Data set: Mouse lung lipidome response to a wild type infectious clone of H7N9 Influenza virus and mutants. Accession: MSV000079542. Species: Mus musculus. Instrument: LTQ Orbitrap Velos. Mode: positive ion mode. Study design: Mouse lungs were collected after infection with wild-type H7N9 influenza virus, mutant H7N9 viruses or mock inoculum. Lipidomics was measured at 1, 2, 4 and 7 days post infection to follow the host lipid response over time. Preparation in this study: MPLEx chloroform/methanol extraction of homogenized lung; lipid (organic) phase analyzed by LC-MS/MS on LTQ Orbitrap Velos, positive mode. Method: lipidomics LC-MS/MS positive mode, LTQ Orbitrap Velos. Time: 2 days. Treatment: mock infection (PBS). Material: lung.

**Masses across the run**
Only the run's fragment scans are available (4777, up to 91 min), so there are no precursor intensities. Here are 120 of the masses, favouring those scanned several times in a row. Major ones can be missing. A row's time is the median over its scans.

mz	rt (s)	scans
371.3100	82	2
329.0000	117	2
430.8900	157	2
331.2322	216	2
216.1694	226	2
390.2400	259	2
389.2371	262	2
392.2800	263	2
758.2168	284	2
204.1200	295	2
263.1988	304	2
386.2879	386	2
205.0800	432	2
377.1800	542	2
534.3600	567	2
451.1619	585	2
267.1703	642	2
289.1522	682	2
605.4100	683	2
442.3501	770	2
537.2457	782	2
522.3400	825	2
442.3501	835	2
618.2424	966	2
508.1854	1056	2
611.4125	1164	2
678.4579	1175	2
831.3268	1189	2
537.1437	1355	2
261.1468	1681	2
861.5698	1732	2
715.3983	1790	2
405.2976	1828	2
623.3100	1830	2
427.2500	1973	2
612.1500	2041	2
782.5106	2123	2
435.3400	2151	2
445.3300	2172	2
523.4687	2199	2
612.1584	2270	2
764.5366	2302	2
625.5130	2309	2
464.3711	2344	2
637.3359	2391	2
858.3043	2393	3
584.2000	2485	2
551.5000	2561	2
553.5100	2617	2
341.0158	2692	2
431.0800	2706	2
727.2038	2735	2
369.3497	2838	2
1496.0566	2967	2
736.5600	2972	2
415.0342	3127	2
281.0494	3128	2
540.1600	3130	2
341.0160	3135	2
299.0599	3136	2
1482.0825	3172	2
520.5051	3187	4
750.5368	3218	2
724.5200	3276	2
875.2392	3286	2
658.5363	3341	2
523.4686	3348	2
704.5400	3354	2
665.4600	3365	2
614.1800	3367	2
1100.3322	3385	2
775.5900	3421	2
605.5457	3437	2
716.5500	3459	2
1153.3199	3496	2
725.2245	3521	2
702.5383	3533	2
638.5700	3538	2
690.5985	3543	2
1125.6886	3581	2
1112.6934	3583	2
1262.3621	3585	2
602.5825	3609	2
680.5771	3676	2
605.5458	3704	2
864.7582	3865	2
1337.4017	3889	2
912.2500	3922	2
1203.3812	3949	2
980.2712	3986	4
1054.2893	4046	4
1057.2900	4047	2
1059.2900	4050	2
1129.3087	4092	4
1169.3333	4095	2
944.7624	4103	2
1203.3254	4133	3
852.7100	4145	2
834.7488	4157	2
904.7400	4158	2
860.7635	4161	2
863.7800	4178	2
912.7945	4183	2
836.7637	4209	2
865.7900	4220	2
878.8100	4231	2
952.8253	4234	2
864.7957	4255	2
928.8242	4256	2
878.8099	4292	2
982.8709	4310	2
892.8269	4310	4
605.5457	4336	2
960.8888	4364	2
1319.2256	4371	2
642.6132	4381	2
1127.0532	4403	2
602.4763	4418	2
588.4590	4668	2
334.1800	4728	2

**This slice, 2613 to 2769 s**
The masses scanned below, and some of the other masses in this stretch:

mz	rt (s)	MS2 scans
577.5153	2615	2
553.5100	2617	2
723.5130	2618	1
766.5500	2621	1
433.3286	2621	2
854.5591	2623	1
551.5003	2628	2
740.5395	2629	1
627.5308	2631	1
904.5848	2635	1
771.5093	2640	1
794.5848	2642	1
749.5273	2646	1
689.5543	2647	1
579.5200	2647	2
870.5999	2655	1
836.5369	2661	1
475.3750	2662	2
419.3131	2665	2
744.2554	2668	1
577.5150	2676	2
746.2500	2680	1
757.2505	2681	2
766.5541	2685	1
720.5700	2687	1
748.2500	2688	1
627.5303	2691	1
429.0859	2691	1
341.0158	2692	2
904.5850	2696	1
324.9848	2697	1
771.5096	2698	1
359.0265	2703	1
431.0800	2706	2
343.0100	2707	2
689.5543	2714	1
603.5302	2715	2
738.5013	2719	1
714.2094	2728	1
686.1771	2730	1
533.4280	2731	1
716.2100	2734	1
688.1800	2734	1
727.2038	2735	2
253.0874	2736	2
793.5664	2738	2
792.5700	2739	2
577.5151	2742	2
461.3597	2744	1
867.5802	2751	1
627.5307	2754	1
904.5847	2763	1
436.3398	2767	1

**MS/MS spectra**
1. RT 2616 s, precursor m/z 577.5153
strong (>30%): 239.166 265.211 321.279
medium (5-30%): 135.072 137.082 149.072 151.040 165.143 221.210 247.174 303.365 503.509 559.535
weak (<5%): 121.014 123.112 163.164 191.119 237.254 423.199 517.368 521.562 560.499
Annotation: The ion is C37H69O4+. A better scan would help confirm this.

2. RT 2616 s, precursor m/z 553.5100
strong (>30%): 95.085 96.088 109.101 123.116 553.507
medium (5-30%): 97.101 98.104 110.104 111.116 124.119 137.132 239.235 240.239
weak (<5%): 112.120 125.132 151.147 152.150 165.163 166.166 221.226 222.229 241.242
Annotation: Fragments with one fitting formula: 137.132 C10H17+, 123.116 C9H15+, 111.116 C8H15+, 109.101 C8H13+, 97.101 C7H13+, 95.085 C7H11+.

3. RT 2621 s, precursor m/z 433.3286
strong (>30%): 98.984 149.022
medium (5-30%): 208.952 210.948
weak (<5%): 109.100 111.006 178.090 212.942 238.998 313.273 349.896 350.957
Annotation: Best ion formula, uncertain: C27H45O4+. Much of the strong signal is not assigned to this ion.

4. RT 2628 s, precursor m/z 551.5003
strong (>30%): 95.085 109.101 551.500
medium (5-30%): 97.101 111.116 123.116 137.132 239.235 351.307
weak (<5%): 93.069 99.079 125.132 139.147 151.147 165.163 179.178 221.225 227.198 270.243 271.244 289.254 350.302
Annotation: The ion is C35H67O4+. Likely class: Glycerolipids.
Peaks: 95.085: C7H11+ | 97.101: C7H13+ | 109.101: C8H13+ | 111.116: C8H15+ | 123.116: C9H15+ | 125.132: C9H17+ | 137.132: C10H17+ | 151.147: C11H19+ | 165.163: C12H21+ | 221.225: C16H29+ | 239.235: C16H31O+ | 551.500: C35H67O4+ precursor

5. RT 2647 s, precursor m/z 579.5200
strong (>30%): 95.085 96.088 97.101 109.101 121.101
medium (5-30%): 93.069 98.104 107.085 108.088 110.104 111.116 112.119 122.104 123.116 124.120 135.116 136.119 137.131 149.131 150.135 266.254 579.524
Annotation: Fragments with one fitting formula: 149.131 C11H17+, 137.131 C10H17+, 135.116 C10H15+, 123.116 C9H15+, 121.101 C9H13+, 111.116 C8H15+, 109.101 C8H13+, 107.085 C8H11+, 97.101 C7H13+, 95.085 C7H11+, 93.069 C7H9+.

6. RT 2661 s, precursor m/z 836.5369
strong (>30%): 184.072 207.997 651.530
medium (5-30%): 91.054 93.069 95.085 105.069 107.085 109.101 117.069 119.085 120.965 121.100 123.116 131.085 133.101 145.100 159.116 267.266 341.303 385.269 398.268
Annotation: PS 40:6, C46H78NO10P, [M+H]+; phosphatidylserine by its class-specific fragments. Only the total of carbons and double bonds is known.
Peaks: 91.054: C7H7+ | 93.069: C7H9+ | 95.085: C7H11+ | 105.069: C8H9+ | 107.085: C8H11+ | 109.101: C8H13+ | 117.069: C9H9+ | 119.085: C9H11+ | 121.100: C9H13+ | 123.116: C9H15+ | 131.085: C10H11+ | 133.101: C10H13+ | 145.100: C11H13+ | 159.116: C12H15+ | 267.266: C18H35O+ | 341.303: C21H41O3+ | 385.269: C18H42O6P+ | 398.268: C25H36NO3+

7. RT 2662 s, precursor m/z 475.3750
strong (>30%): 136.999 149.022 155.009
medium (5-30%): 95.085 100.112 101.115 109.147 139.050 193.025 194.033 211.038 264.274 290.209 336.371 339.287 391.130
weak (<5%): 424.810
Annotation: Best ion formula, uncertain: C30H51O4+.

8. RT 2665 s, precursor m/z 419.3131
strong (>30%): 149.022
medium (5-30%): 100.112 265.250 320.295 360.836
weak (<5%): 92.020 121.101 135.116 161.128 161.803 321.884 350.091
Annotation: C26H43O4+; most likely C26H42O4 as [M+H]+. No structure assigned. Likely class: Benzene and substituted derivatives.
Peaks: 121.101: C9H13+ | 135.116: C10H15+ | 149.022: C8H5O3+

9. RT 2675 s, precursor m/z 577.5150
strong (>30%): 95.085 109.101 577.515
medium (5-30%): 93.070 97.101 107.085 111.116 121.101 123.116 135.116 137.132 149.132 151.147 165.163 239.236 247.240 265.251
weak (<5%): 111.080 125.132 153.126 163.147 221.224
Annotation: The ion is C37H69O4+. Likely class: Glycerolipids.
Peaks: 93.070: C7H9+ | 95.085: C7H11+ | 97.101: C7H13+ | 107.085: C8H11+ | 109.101: C8H13+ | 111.116: C8H15+ | 121.101: C9H13+ | 123.116: C9H15+ | 125.132: C9H17+ | 135.116: C10H15+ | 137.132: C10H17+ | 149.132: C11H17+ | 151.147: C11H19+ | 153.126: C10H17O+ | 163.147: C12H19+ | 165.163: C12H21+ | 221.224: C16H29+ | 239.236: C16H31O+ | 247.240: C18H31+ | 265.251: C18H33O+ | 577.515: C37H69O4+ precursor

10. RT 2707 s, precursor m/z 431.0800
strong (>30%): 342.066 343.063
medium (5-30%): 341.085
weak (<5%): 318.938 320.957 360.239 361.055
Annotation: Formula candidates: C18H15N4O9+, score 0.18.

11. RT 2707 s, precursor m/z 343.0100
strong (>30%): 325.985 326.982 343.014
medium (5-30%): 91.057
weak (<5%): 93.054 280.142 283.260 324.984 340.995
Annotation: Reads as inorganic or metal-containing ion.

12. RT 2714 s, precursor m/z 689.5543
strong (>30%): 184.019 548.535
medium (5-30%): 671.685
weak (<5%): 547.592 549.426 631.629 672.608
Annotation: Best ion formula, uncertain: C38H78N2O6P+.

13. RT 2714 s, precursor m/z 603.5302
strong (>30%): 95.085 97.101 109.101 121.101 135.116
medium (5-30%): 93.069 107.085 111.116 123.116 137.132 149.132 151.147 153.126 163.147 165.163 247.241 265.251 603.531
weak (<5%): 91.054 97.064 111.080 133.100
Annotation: C39H71O4+; most likely C39H72O5 as [M+H-H2O]+. No structure assigned. Likely class: Glycerolipids.
Peaks: 91.054: C7H7+ | 93.069: C7H9+ | 95.085: C7H11+ | 97.101: C7H13+ | 107.085: C8H11+ | 109.101: C8H13+ | 111.080: C7H11O+ | 111.116: C8H15+ | 121.101: C9H13+ | 123.116: C9H15+ | 133.100: C10H13+ | 135.116: C10H15+ | 137.132: C10H17+ | 149.132: C11H17+ | 151.147: C11H19+ | 153.126: C10H17O+ | 163.147: C12H19+ | 165.163: C12H21+ | 247.241: C18H31+ | 265.251: C18H33O+ | 603.531: C39H71O4+ precursor

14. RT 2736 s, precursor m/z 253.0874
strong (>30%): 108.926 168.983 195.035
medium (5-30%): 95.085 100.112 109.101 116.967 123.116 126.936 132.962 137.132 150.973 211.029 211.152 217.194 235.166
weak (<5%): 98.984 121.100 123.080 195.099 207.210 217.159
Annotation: Fragments with one fitting formula: 123.116 C9H15+, 109.101 C8H13+, 95.085 C7H11+.

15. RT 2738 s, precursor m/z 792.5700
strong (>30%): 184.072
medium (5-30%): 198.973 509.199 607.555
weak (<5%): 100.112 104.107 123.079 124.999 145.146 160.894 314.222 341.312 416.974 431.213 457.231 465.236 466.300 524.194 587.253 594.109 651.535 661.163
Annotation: C42H83NO10P+; most likely C42H82NO10P as [M+H]+. No structure assigned. Likely class: Glycerophospholipids.
Peaks: 184.072: C5H15NO4P+

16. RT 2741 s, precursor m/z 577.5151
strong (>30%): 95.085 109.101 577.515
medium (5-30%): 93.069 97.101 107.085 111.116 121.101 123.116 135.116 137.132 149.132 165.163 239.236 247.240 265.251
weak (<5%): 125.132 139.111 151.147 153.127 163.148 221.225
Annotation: The ion is C37H69O4+. Likely class: Glycerolipids.
Peaks: 93.069: C7H9+ | 95.085: C7H11+ | 97.101: C7H13+ | 107.085: C8H11+ | 109.101: C8H13+ | 111.116: C8H15+ | 121.101: C9H13+ | 123.116: C9H15+ | 125.132: C9H17+ | 135.116: C10H15+ | 137.132: C10H17+ | 149.132: C11H17+ | 151.147: C11H19+ | 153.127: C10H17O+ | 163.148: C12H19+ | 165.163: C12H21+ | 221.225: C16H29+ | 239.236: C16H31O+ | 247.240: C18H31+ | 265.251: C18H33O+ | 577.515: C37H69O4+ precursor

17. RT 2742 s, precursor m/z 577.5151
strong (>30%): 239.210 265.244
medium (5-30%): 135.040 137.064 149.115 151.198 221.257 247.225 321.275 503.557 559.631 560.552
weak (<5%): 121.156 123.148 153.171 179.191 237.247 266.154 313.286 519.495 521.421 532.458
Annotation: The ion is C37H69O4+. A better scan would help confirm this.

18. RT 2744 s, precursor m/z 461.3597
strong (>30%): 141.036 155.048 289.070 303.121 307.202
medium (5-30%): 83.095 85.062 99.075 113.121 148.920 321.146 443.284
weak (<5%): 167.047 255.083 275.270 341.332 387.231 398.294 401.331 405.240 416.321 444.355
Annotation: Best ion formula, uncertain: C29H49O4+. This ion alone may not settle the call. Much of the strong signal is not assigned to this ion.

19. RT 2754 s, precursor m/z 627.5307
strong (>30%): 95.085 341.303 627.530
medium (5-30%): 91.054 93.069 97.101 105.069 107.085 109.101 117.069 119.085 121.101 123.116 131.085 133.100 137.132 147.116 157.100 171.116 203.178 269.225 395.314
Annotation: Best ion formula, uncertain: C41H71O4+.
Peaks: 91.054: C7H7+ | 93.069: C7H9+ | 95.085: C7H11+ | 97.101: C7H13+ | 105.069: C8H9+ | 107.085: C8H11+ | 109.101: C8H13+ | 117.069: C9H9+ | 119.085: C9H11+ | 121.101: C9H13+ | 123.116: C9H15+ | 131.085: C10H11+ | 133.100: C10H13+ | 137.132: C10H17+ | 147.116: C11H15+ | 157.100: C12H13+ | 171.116: C13H15+ | 203.178: C15H23+ | 269.225: C20H29+ | 341.303: C21H41O3+ | 395.314: C24H43O4+ | 627.530: C41H71O4+ precursor

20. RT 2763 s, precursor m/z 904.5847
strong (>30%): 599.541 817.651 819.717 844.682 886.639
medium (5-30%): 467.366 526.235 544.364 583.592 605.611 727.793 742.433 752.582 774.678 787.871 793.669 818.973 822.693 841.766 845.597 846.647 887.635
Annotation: Best ion formula, uncertain: C47H87NO13P+. Much of the strong signal is not assigned to this ion.

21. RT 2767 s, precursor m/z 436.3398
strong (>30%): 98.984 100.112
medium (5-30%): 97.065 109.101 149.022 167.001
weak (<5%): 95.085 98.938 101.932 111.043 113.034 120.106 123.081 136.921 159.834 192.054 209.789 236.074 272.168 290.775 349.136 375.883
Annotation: Fragments with one fitting formula: 109.101 C8H13+, 100.112 C6H14N+, 97.065 C6H9O+.

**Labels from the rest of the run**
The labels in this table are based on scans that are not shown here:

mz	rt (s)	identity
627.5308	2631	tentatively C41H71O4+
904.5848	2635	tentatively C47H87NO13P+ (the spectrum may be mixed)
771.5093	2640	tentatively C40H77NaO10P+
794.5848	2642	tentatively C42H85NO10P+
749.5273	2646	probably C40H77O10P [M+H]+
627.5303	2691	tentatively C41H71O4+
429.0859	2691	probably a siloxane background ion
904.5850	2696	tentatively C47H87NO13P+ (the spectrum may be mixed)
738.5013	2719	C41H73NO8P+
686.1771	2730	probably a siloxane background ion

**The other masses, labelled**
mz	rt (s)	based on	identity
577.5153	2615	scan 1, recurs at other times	probably C37H69O4+ (perhaps background, or a peak's tail)
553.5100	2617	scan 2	no label
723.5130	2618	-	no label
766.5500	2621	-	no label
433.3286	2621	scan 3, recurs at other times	tentatively C27H45O4+ (the spectrum may be mixed) (perhaps background, or a peak's tail)
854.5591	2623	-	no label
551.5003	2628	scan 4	C35H67O4+
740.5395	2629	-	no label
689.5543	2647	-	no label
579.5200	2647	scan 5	no label
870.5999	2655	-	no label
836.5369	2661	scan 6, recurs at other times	PS 40:6, C46H78NO10P [M+H]+ (perhaps background, or a peak's tail)
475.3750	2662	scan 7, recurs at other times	tentatively C30H51O4+ (perhaps background, or a peak's tail)
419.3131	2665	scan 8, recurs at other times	probably C26H42O4 [M+H]+ (perhaps background, or a peak's tail)
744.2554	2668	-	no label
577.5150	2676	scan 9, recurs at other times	C37H69O4+ (perhaps background, or a peak's tail)
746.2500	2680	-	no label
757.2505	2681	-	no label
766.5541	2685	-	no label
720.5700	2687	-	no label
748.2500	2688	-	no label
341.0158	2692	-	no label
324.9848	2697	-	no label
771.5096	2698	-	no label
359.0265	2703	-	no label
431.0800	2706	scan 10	no label
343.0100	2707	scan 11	probably an inorganic or metal-containing ion
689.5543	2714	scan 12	tentatively C38H78N2O6P+
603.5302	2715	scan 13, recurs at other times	probably C39H72O5 [M+H-H2O]+ (perhaps background, or a peak's tail)
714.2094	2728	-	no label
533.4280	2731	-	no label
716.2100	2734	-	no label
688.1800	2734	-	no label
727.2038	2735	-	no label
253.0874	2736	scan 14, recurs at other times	no label (perhaps background, or a peak's tail)
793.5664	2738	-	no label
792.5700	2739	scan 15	probably C42H82NO10P [M+H]+
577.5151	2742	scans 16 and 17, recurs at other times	C37H69O4+ (perhaps background, or a peak's tail)
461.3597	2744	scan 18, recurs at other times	tentatively C29H49O4+ (the spectrum may be mixed) (perhaps background, or a peak's tail)
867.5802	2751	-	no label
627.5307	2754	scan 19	tentatively C41H71O4+
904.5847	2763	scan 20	tentatively C47H87NO13P+ (the spectrum may be mixed)
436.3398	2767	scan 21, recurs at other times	no label (perhaps background, or a peak's tail)